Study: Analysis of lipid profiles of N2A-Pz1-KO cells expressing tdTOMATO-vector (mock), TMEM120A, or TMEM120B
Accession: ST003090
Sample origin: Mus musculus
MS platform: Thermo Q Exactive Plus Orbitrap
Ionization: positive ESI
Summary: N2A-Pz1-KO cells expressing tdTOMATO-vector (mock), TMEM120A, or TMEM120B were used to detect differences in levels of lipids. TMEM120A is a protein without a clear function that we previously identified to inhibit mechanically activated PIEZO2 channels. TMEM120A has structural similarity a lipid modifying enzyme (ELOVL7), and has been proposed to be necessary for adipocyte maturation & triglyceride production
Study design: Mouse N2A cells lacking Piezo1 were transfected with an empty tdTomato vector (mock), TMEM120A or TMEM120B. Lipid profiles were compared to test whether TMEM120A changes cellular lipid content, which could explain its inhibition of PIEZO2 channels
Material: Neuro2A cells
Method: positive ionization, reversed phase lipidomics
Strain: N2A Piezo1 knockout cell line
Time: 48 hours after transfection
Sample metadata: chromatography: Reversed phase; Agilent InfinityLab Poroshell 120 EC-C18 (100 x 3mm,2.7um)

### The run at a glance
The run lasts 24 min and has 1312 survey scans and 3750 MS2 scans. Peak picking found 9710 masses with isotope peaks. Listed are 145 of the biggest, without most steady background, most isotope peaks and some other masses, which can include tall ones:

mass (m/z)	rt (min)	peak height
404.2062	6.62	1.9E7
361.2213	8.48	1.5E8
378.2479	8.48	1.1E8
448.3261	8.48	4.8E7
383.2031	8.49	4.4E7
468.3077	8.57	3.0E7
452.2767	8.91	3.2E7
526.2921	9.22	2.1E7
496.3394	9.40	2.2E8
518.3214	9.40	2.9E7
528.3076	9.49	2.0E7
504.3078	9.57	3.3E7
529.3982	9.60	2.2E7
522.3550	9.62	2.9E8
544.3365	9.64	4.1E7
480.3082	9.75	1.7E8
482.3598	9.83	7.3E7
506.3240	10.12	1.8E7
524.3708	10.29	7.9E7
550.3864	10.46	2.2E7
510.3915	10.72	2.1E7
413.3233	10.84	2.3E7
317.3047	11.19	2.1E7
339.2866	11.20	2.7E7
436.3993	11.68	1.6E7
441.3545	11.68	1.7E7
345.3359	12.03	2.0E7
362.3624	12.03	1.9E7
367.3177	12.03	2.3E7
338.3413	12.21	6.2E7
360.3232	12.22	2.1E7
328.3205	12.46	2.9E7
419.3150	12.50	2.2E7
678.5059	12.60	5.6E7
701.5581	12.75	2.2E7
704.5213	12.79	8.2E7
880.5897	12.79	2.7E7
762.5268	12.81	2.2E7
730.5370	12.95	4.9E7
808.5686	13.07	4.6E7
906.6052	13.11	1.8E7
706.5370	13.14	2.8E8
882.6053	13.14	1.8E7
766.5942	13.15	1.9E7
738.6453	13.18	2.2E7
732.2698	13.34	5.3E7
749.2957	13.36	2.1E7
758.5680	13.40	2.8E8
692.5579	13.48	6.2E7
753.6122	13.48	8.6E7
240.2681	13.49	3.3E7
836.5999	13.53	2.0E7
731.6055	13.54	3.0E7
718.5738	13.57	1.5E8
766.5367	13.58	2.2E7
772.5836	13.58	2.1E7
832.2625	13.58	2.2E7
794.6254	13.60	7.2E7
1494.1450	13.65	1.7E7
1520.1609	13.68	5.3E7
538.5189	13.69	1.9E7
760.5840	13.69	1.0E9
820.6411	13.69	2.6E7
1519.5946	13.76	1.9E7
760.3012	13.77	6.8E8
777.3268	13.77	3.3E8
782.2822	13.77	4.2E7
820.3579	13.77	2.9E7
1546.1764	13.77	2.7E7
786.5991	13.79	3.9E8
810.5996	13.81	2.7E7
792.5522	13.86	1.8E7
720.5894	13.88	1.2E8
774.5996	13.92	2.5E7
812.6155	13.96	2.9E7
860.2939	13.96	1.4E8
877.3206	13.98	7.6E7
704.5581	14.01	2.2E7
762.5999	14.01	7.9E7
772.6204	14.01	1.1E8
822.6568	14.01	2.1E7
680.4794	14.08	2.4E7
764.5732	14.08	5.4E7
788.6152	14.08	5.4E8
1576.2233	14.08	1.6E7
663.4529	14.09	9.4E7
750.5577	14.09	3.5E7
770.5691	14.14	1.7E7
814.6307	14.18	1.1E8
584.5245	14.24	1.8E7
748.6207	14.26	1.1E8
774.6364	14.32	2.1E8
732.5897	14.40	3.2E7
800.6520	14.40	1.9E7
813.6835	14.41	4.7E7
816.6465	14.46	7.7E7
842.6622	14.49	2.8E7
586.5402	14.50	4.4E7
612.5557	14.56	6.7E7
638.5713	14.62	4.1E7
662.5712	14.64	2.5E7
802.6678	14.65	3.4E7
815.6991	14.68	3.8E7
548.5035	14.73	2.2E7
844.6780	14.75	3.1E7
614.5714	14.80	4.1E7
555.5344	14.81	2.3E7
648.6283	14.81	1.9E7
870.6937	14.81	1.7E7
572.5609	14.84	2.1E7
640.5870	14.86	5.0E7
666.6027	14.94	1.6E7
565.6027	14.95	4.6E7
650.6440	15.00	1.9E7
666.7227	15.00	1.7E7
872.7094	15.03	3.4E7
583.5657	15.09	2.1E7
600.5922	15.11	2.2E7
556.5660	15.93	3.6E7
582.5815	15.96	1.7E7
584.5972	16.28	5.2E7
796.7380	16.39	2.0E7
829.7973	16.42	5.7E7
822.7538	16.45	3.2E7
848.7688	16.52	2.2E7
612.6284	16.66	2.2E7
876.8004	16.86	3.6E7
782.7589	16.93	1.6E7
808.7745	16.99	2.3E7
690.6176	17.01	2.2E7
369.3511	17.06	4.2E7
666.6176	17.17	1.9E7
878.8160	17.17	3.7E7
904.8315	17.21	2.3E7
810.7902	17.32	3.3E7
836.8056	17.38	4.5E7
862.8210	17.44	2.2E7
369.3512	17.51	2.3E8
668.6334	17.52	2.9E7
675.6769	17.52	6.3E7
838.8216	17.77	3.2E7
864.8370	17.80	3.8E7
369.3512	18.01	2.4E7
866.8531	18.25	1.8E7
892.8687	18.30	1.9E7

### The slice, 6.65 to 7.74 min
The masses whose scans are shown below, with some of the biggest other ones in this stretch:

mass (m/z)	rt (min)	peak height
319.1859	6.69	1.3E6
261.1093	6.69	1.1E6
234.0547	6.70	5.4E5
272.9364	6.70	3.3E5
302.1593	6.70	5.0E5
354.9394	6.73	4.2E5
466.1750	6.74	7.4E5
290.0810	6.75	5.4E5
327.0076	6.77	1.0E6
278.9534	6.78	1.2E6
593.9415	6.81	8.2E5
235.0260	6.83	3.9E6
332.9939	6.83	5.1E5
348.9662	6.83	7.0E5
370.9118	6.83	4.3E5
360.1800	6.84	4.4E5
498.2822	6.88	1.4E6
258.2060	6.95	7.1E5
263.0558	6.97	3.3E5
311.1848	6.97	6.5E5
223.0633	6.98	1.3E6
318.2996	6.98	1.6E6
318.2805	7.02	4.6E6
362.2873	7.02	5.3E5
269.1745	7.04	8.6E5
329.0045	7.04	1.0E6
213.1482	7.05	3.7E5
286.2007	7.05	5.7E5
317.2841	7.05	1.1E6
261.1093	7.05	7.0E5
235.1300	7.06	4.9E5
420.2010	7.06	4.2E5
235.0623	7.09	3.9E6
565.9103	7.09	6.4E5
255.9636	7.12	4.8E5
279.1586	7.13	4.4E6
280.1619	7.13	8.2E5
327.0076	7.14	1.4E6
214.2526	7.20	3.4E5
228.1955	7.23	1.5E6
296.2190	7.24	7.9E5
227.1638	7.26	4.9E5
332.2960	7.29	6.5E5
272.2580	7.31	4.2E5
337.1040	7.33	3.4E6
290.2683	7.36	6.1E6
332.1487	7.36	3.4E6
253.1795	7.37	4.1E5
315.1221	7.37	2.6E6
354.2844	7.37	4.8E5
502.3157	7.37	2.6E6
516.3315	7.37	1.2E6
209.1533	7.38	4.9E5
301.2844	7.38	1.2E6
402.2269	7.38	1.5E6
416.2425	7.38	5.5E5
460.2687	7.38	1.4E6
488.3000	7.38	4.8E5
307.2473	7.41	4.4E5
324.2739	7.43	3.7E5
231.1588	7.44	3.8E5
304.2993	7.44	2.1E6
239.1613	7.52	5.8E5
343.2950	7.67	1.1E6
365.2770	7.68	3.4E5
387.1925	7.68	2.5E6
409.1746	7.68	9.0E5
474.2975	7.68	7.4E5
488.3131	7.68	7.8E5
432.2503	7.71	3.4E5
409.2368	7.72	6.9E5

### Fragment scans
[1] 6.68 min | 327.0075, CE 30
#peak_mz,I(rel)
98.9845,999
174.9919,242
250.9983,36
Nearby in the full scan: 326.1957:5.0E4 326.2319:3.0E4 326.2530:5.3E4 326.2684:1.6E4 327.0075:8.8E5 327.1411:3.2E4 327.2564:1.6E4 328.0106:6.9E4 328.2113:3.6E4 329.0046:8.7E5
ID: Best ion formula, uncertain: C9H19Cl3O4P+. Estimated probability 0.80.
Possible structures for C9H18Cl3O4P [M+H]+ (probability):
Tris(2-chloropropyl) phosphate, CC(Cl)COP(=O)(OCC(C)Cl)OCC(C)Cl, p=0.39
Tris(1-chloro-2-propyl)phosphate, CC(CCl)OP(=O)(OC(C)CCl)OC(C)CCl, p=0.17
bis(1-chloropropan-2-yl) 2-chloropropyl phosphate, CC(Cl)COP(=O)(OC(C)CCl)OC(C)CCl, p=0.06
1-chloropropan-2-yl bis(2-chloropropyl) phosphate, CC(Cl)COP(=O)(OCC(C)Cl)OC(C)CCl, p=0.04
Tris(3-chloropropyl) phosphate, O=P(OCCCCl)(OCCCCl)OCCCCl, p=0.04
other, p=0.30

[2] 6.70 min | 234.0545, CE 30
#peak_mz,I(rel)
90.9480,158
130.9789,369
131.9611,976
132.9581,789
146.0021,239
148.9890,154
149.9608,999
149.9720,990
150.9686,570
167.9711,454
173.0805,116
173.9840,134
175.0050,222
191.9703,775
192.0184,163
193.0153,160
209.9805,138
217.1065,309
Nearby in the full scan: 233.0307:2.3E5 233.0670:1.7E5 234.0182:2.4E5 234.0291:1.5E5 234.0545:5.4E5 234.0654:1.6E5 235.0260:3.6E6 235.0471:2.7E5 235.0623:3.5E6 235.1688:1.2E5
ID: Likely iron adduct ion: FeC8H18O4+. Estimated probability 0.92. The spectrum may be mixed.

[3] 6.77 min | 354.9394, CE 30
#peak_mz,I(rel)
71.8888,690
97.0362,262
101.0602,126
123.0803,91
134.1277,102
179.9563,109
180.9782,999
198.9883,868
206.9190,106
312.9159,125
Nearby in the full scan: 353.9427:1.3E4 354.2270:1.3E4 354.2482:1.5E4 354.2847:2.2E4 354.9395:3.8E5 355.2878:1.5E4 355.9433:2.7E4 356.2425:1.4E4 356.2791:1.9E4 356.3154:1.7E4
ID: By mass alone: 123.0803 C8H11O+, 101.0602 C5H9O2+. Formula: undetermined. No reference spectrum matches.

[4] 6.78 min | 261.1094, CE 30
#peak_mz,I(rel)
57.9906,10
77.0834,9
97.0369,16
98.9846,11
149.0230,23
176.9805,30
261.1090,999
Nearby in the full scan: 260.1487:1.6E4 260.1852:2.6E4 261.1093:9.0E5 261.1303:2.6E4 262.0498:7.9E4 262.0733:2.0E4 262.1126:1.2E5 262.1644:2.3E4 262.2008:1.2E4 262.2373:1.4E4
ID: The ion is C13H18NaO4+. Another ion of the same compound would help confirm this.

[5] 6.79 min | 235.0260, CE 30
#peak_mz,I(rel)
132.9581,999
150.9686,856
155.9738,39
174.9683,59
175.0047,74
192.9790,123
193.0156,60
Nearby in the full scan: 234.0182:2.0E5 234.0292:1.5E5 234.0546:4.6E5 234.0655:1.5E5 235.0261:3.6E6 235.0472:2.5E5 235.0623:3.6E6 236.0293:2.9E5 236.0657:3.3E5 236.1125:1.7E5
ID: Reads as inorganic or metal-containing ion. Estimated probability 0.80. The spectrum may be mixed.

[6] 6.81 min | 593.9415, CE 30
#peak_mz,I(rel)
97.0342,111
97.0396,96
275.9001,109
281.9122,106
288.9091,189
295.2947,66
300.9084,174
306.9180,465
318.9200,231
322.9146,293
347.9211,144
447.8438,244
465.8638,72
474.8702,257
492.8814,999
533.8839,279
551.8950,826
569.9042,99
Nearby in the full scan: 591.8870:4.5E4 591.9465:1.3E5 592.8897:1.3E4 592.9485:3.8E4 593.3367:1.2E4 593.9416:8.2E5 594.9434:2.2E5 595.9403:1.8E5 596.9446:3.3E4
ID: Reads as inorganic or metal-containing ion. Estimated probability 0.80.

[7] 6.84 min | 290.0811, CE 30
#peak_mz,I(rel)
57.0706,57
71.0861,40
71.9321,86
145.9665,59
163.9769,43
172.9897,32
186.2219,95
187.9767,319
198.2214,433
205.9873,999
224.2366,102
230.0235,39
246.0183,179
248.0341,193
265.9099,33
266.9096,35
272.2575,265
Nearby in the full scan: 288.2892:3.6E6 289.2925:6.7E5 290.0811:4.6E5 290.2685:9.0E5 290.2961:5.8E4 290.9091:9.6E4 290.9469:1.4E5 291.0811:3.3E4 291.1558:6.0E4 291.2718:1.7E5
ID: Likely iron adduct ion: FeC11H22O5+. Estimated probability 0.67. The spectrum may be mixed.

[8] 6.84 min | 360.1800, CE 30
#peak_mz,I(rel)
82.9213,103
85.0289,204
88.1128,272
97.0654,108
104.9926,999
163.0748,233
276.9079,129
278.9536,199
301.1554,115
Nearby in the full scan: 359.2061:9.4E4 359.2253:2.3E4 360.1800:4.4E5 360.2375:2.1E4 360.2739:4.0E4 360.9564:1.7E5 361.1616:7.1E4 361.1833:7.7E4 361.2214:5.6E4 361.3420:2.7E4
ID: By mass alone: 97.0654 C6H9O+, 88.1128 C5H14N+, 85.0289 C4H5O2+. Formula: undetermined. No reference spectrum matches.

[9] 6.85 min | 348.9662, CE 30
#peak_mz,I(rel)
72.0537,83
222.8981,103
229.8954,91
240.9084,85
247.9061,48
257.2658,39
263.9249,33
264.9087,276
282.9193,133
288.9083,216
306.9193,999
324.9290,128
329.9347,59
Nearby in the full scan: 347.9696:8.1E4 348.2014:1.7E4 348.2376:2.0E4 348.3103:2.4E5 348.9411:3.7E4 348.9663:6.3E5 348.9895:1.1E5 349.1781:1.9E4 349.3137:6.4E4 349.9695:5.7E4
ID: Reads as inorganic or metal-containing ion. Estimated probability 0.80.

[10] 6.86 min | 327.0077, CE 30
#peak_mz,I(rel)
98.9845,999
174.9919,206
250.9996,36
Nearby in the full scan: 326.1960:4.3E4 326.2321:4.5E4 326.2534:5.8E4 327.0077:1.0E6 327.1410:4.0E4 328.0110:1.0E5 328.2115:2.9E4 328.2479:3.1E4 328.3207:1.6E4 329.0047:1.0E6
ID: Best ion formula, uncertain: C9H19Cl3O4P+.

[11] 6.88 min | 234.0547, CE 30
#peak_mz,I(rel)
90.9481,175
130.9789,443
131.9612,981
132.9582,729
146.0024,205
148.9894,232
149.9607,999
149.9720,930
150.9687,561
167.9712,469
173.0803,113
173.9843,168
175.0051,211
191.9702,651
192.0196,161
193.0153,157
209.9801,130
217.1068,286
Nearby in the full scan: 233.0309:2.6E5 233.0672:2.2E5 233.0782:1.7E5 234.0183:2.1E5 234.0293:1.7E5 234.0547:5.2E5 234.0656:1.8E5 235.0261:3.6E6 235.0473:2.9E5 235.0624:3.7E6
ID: Likely iron adduct ion: FeC8H18O4+. Estimated probability 0.92. The spectrum may be mixed.

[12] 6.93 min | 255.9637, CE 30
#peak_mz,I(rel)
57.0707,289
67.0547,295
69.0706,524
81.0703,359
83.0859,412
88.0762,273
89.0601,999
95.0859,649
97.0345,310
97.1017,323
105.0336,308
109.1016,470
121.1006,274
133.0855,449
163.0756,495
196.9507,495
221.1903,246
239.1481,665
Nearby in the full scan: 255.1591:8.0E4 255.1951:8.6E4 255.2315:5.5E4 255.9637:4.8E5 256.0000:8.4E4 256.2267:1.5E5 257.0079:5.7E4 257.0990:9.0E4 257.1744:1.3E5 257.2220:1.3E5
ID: Formula: undetermined. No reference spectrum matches. The spectrum may be mixed.

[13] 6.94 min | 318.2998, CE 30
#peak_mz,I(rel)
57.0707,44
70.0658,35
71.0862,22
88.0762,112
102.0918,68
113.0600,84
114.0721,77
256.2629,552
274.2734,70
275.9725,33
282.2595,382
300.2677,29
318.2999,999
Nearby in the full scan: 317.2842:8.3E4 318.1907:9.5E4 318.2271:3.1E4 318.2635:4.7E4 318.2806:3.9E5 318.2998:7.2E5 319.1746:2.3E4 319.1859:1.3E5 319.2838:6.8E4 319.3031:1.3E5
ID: The ion is C18H40NO3+.

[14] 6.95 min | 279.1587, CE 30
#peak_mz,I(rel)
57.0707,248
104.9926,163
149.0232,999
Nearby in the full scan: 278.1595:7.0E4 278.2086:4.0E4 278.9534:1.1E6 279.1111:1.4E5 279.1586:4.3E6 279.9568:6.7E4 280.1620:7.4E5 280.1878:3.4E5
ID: [M+H]+ of C16H22O4; a weak lead is Dibutyl phthalate, CCCCOC(=O)c1ccccc1C(=O)OCCCC or something close to it. Estimated probability 0.52. Likely class: Benzene and substituted derivatives.
Annotated peaks:
149.0232 C8H5O3+ (loss of C8H18O)
57.0707 C4H9+

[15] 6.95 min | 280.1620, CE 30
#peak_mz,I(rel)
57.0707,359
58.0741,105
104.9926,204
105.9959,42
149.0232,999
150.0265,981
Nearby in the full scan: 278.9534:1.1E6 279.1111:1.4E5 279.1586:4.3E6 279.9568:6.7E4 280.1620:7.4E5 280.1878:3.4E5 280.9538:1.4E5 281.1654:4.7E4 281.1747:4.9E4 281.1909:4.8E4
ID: [M+H]+ of C16H22O4; a weak lead is 2-O-butan-2-yl 1-O-butyl benzene-1,2-dicarboxylate, CCCCOC(=O)c1ccccc1C(=O)OC(C)CC or something close to it. Estimated probability 0.51. Likely class: Benzene and substituted derivatives. The selected precursor is its M+1 isotope peak.

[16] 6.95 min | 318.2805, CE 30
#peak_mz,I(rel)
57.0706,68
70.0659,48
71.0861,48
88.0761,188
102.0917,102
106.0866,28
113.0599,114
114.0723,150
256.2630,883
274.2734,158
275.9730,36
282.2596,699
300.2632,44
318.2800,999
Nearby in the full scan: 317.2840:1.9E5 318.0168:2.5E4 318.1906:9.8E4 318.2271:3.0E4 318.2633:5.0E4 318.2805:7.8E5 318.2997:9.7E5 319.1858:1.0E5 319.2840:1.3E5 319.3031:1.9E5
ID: Precursor loses 2 H2O to 282.2596. By mass alone: 113.0599 C6H9O2+, 102.0917 C5H12NO+, 88.0761 C4H10NO+, 71.0861 C5H11+. Formula: undetermined. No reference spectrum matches. The spectrum may be mixed.

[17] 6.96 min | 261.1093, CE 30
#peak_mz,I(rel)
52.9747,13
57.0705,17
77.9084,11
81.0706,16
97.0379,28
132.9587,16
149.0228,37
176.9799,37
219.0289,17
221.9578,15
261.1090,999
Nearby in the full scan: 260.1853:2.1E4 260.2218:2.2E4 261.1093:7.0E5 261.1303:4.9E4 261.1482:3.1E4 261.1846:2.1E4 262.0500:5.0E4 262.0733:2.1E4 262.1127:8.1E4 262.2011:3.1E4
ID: The ion is C13H18NaO4+. Another ion of the same compound would help confirm this.

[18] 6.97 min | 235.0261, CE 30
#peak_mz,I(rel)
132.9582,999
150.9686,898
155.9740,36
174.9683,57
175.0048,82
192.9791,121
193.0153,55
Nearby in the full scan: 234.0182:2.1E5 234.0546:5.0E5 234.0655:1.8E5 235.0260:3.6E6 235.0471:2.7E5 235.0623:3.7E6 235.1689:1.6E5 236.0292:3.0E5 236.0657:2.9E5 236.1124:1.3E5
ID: Reads as inorganic or metal-containing ion. Estimated probability 0.80. The spectrum may be mixed.

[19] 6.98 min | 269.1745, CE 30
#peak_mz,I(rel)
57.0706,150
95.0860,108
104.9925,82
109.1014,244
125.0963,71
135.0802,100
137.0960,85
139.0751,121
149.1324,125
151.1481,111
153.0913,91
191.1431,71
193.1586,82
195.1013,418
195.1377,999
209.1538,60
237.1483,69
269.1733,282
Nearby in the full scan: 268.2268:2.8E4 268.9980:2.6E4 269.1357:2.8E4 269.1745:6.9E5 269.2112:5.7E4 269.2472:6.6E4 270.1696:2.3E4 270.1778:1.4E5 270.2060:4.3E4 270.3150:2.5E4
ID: Ion C15H25O4+, likely [M+H]+ of C15H24O4; structure open. Estimated probability 0.88.
Annotated peaks:
269.1733 precursor
237.1483 C14H21O3+ (loss of CH4O)
209.1538 C13H21O2+ (loss of C2H4O2)
195.1377 C12H19O2+ (loss of C3H6O2)
195.1013 C11H15O3+ (loss of C4H10O)
193.1586 C13H21O+ (loss of C2H4O3)
191.1431 C13H19O+ (loss of C2H6O3)
153.0913 C9H13O2+ (loss of C6H12O2)
151.1481 C11H19+ (loss of C4H6O4)
149.1324 C11H17+ (loss of C4H8O4)
139.0751 C8H11O2+ (loss of C7H14O2)
137.0960 C9H13O+ (loss of C6H12O3)
135.0802 C9H11O+ (loss of C6H14O3)
125.0963 C8H13O+ (loss of C7H12O3)
109.1014 C8H13+ (loss of C7H12O4)
95.0860 C7H11+ (loss of C8H14O4)
57.0706 C4H9+

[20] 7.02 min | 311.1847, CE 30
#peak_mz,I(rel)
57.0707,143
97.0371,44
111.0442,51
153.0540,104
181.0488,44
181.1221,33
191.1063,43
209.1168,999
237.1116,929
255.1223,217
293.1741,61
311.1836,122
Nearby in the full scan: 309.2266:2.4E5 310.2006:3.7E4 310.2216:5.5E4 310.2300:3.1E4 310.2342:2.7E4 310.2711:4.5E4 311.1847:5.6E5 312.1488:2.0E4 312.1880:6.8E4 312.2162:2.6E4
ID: Ion C17H27O5+, likely [M+H]+ of C17H26O5; structure open. Estimated probability 0.88.
Annotated peaks:
311.1836 precursor
209.1168 C12H17O3+ (loss of C5H10O2)
191.1063 C12H15O2+ (loss of C5H12O3)
153.0540 C8H9O3+ (loss of C9H18O2)
111.0442 C6H7O2+
57.0707 C4H9+

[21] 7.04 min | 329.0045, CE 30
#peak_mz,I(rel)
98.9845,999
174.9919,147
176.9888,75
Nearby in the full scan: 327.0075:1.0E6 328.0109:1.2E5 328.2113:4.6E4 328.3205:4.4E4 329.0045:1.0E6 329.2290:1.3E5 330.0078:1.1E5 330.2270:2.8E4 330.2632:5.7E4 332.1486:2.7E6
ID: Best ion formula, uncertain: C9H19Cl3O4P+. The selected precursor is its M+2 isotope peak.

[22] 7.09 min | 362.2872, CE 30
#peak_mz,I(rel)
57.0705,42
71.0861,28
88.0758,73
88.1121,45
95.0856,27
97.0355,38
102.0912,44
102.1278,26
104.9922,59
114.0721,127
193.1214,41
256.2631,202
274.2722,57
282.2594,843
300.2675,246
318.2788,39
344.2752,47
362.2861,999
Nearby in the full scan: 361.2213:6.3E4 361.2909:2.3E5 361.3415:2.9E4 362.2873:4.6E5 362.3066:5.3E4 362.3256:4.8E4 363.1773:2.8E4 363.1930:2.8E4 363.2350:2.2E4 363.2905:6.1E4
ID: By mass alone: 102.0912 C5H12NO+, 88.1121 C5H14N+, 88.0758 C4H10NO+. Formula: undetermined. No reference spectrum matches.

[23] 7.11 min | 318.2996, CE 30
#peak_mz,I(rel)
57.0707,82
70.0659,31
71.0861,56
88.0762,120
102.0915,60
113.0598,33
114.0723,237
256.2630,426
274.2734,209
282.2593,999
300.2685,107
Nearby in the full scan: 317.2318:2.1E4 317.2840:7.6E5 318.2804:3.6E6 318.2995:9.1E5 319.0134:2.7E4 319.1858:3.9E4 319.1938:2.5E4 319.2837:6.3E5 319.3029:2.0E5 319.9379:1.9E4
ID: The ion is C18H40NO3+. The spectrum may be mixed.

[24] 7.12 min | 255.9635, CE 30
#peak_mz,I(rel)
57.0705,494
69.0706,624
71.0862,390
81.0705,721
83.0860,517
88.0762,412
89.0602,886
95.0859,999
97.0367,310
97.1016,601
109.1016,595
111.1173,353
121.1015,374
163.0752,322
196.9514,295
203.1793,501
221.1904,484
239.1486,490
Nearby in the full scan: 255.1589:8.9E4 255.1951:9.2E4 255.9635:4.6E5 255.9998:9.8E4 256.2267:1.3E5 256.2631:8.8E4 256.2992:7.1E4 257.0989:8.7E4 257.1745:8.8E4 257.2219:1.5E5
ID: Formula: undetermined. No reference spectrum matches. The spectrum may be mixed.

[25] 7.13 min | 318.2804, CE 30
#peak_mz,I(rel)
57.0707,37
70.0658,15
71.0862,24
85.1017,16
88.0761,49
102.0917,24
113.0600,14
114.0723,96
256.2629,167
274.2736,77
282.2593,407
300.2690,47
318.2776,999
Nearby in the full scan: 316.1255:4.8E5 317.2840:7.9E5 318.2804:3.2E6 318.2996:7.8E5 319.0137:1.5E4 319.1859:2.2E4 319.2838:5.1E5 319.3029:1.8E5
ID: Precursor loses 2 H2O to 282.2593. By mass alone: 102.0917 C5H12NO+, 88.0761 C4H10NO+. Formula: undetermined. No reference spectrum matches.

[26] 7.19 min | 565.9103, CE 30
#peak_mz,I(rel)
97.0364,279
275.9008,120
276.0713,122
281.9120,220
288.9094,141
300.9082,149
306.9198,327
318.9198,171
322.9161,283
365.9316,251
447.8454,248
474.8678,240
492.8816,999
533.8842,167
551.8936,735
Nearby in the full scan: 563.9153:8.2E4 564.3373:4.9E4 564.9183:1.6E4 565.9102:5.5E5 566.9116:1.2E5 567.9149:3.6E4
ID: Reads as inorganic or metal-containing ion. Estimated probability 0.80.

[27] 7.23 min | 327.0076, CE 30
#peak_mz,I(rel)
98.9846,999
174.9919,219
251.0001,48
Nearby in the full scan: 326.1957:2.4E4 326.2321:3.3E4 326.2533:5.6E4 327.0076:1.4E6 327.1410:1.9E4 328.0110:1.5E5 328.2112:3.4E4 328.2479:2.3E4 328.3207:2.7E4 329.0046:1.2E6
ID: Best ion formula, uncertain: C9H19Cl3O4P+.

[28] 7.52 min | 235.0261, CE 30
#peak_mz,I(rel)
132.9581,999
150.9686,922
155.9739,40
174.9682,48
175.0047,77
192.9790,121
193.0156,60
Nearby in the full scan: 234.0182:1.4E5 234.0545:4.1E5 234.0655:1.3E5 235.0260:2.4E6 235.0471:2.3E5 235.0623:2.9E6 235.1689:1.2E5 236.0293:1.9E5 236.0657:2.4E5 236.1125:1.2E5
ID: Reads as inorganic or metal-containing ion. Estimated probability 0.80. The spectrum may be mixed.

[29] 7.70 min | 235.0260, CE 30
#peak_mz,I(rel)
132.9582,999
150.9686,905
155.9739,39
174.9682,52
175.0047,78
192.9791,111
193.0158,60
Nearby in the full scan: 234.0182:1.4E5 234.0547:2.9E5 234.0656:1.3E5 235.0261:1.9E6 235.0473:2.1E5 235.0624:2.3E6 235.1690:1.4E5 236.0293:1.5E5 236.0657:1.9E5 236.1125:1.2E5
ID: Reads as inorganic or metal-containing ion. Estimated probability 0.80. The spectrum may be mixed.

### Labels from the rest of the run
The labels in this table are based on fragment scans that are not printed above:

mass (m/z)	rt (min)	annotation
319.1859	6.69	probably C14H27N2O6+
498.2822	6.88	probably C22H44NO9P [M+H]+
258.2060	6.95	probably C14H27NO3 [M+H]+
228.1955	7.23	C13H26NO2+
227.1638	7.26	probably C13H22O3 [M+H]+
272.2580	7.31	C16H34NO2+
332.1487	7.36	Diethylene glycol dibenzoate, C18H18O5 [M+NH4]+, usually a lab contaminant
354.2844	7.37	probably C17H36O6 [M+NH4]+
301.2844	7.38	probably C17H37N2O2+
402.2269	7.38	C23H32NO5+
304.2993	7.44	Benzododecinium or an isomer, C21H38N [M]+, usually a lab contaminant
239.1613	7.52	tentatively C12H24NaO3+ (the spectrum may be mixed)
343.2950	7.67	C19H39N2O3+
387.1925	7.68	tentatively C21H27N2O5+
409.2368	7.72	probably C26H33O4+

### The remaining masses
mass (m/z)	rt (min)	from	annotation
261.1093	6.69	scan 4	probably C13H18NaO4+
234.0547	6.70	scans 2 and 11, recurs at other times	probably an iron adduct ion (perhaps background, or a peak's tail)
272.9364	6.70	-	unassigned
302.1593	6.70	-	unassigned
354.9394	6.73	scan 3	unassigned
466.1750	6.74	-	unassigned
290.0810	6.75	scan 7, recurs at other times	probably an iron adduct ion (perhaps background, or a peak's tail)
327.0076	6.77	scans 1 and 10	tentatively C9H19Cl3O4P+
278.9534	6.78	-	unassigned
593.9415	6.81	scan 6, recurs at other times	probably an inorganic or metal-containing ion (perhaps background, or a peak's tail)
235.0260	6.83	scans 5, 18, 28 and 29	probably an inorganic or metal-containing ion
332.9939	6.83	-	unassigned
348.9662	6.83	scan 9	probably an inorganic or metal-containing ion
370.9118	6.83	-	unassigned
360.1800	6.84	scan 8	unassigned
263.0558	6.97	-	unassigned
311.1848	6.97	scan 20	probably C17H26O5 [M+H]+
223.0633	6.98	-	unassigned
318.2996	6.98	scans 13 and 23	probably C18H40NO3+
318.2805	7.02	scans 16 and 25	unassigned
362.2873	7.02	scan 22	unassigned
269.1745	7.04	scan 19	probably C15H24O4 [M+H]+
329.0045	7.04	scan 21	perhaps an isotope peak of C9H19Cl3O4P+
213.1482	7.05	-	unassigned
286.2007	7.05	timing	probably [M+NH4]+ of the molecule that gives 269.1745 (C15H24O4)
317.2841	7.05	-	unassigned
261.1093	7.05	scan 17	probably C13H18NaO4+
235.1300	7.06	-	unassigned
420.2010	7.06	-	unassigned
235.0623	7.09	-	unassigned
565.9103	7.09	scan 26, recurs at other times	probably an inorganic or metal-containing ion (perhaps background, or a peak's tail)
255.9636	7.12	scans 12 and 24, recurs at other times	unassigned (perhaps background, or a peak's tail)
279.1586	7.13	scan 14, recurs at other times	tentatively Dibutyl phthalate or an isomer, C16H22O4 [M+H]+, usually a lab contaminant (perhaps background, or a peak's tail)
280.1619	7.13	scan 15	perhaps an isotope peak of C16H23O4+
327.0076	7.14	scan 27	tentatively C9H19Cl3O4P+
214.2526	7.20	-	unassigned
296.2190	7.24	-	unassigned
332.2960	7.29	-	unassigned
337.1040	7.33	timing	probably [M+Na]+ of the molecule that gives 332.1487 (Diethylene glycol dibenzoate), usually a lab contaminant
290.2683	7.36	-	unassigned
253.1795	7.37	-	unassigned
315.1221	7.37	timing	probably [M+H]+ of the molecule that gives 332.1487 (Diethylene glycol dibenzoate), usually a lab contaminant
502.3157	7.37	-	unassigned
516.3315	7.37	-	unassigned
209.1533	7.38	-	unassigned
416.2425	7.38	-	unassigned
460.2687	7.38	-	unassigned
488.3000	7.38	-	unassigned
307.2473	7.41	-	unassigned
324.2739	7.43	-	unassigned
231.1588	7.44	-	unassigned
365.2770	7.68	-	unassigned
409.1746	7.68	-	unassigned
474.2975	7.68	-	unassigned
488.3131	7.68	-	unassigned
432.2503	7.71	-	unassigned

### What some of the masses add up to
- At 7.04 min, 2 masses probably come from one molecule, C15H24O4: 269.1745 [M+H]+ and 286.2007 [M+NH4]+.
- At 7.36 min, 3 masses probably come from one molecule, Diethylene glycol dibenzoate (C18H18O5), usually a lab contaminant: 332.1487 [M+NH4]+, 315.1221 [M+H]+ and 337.1040 [M+Na]+.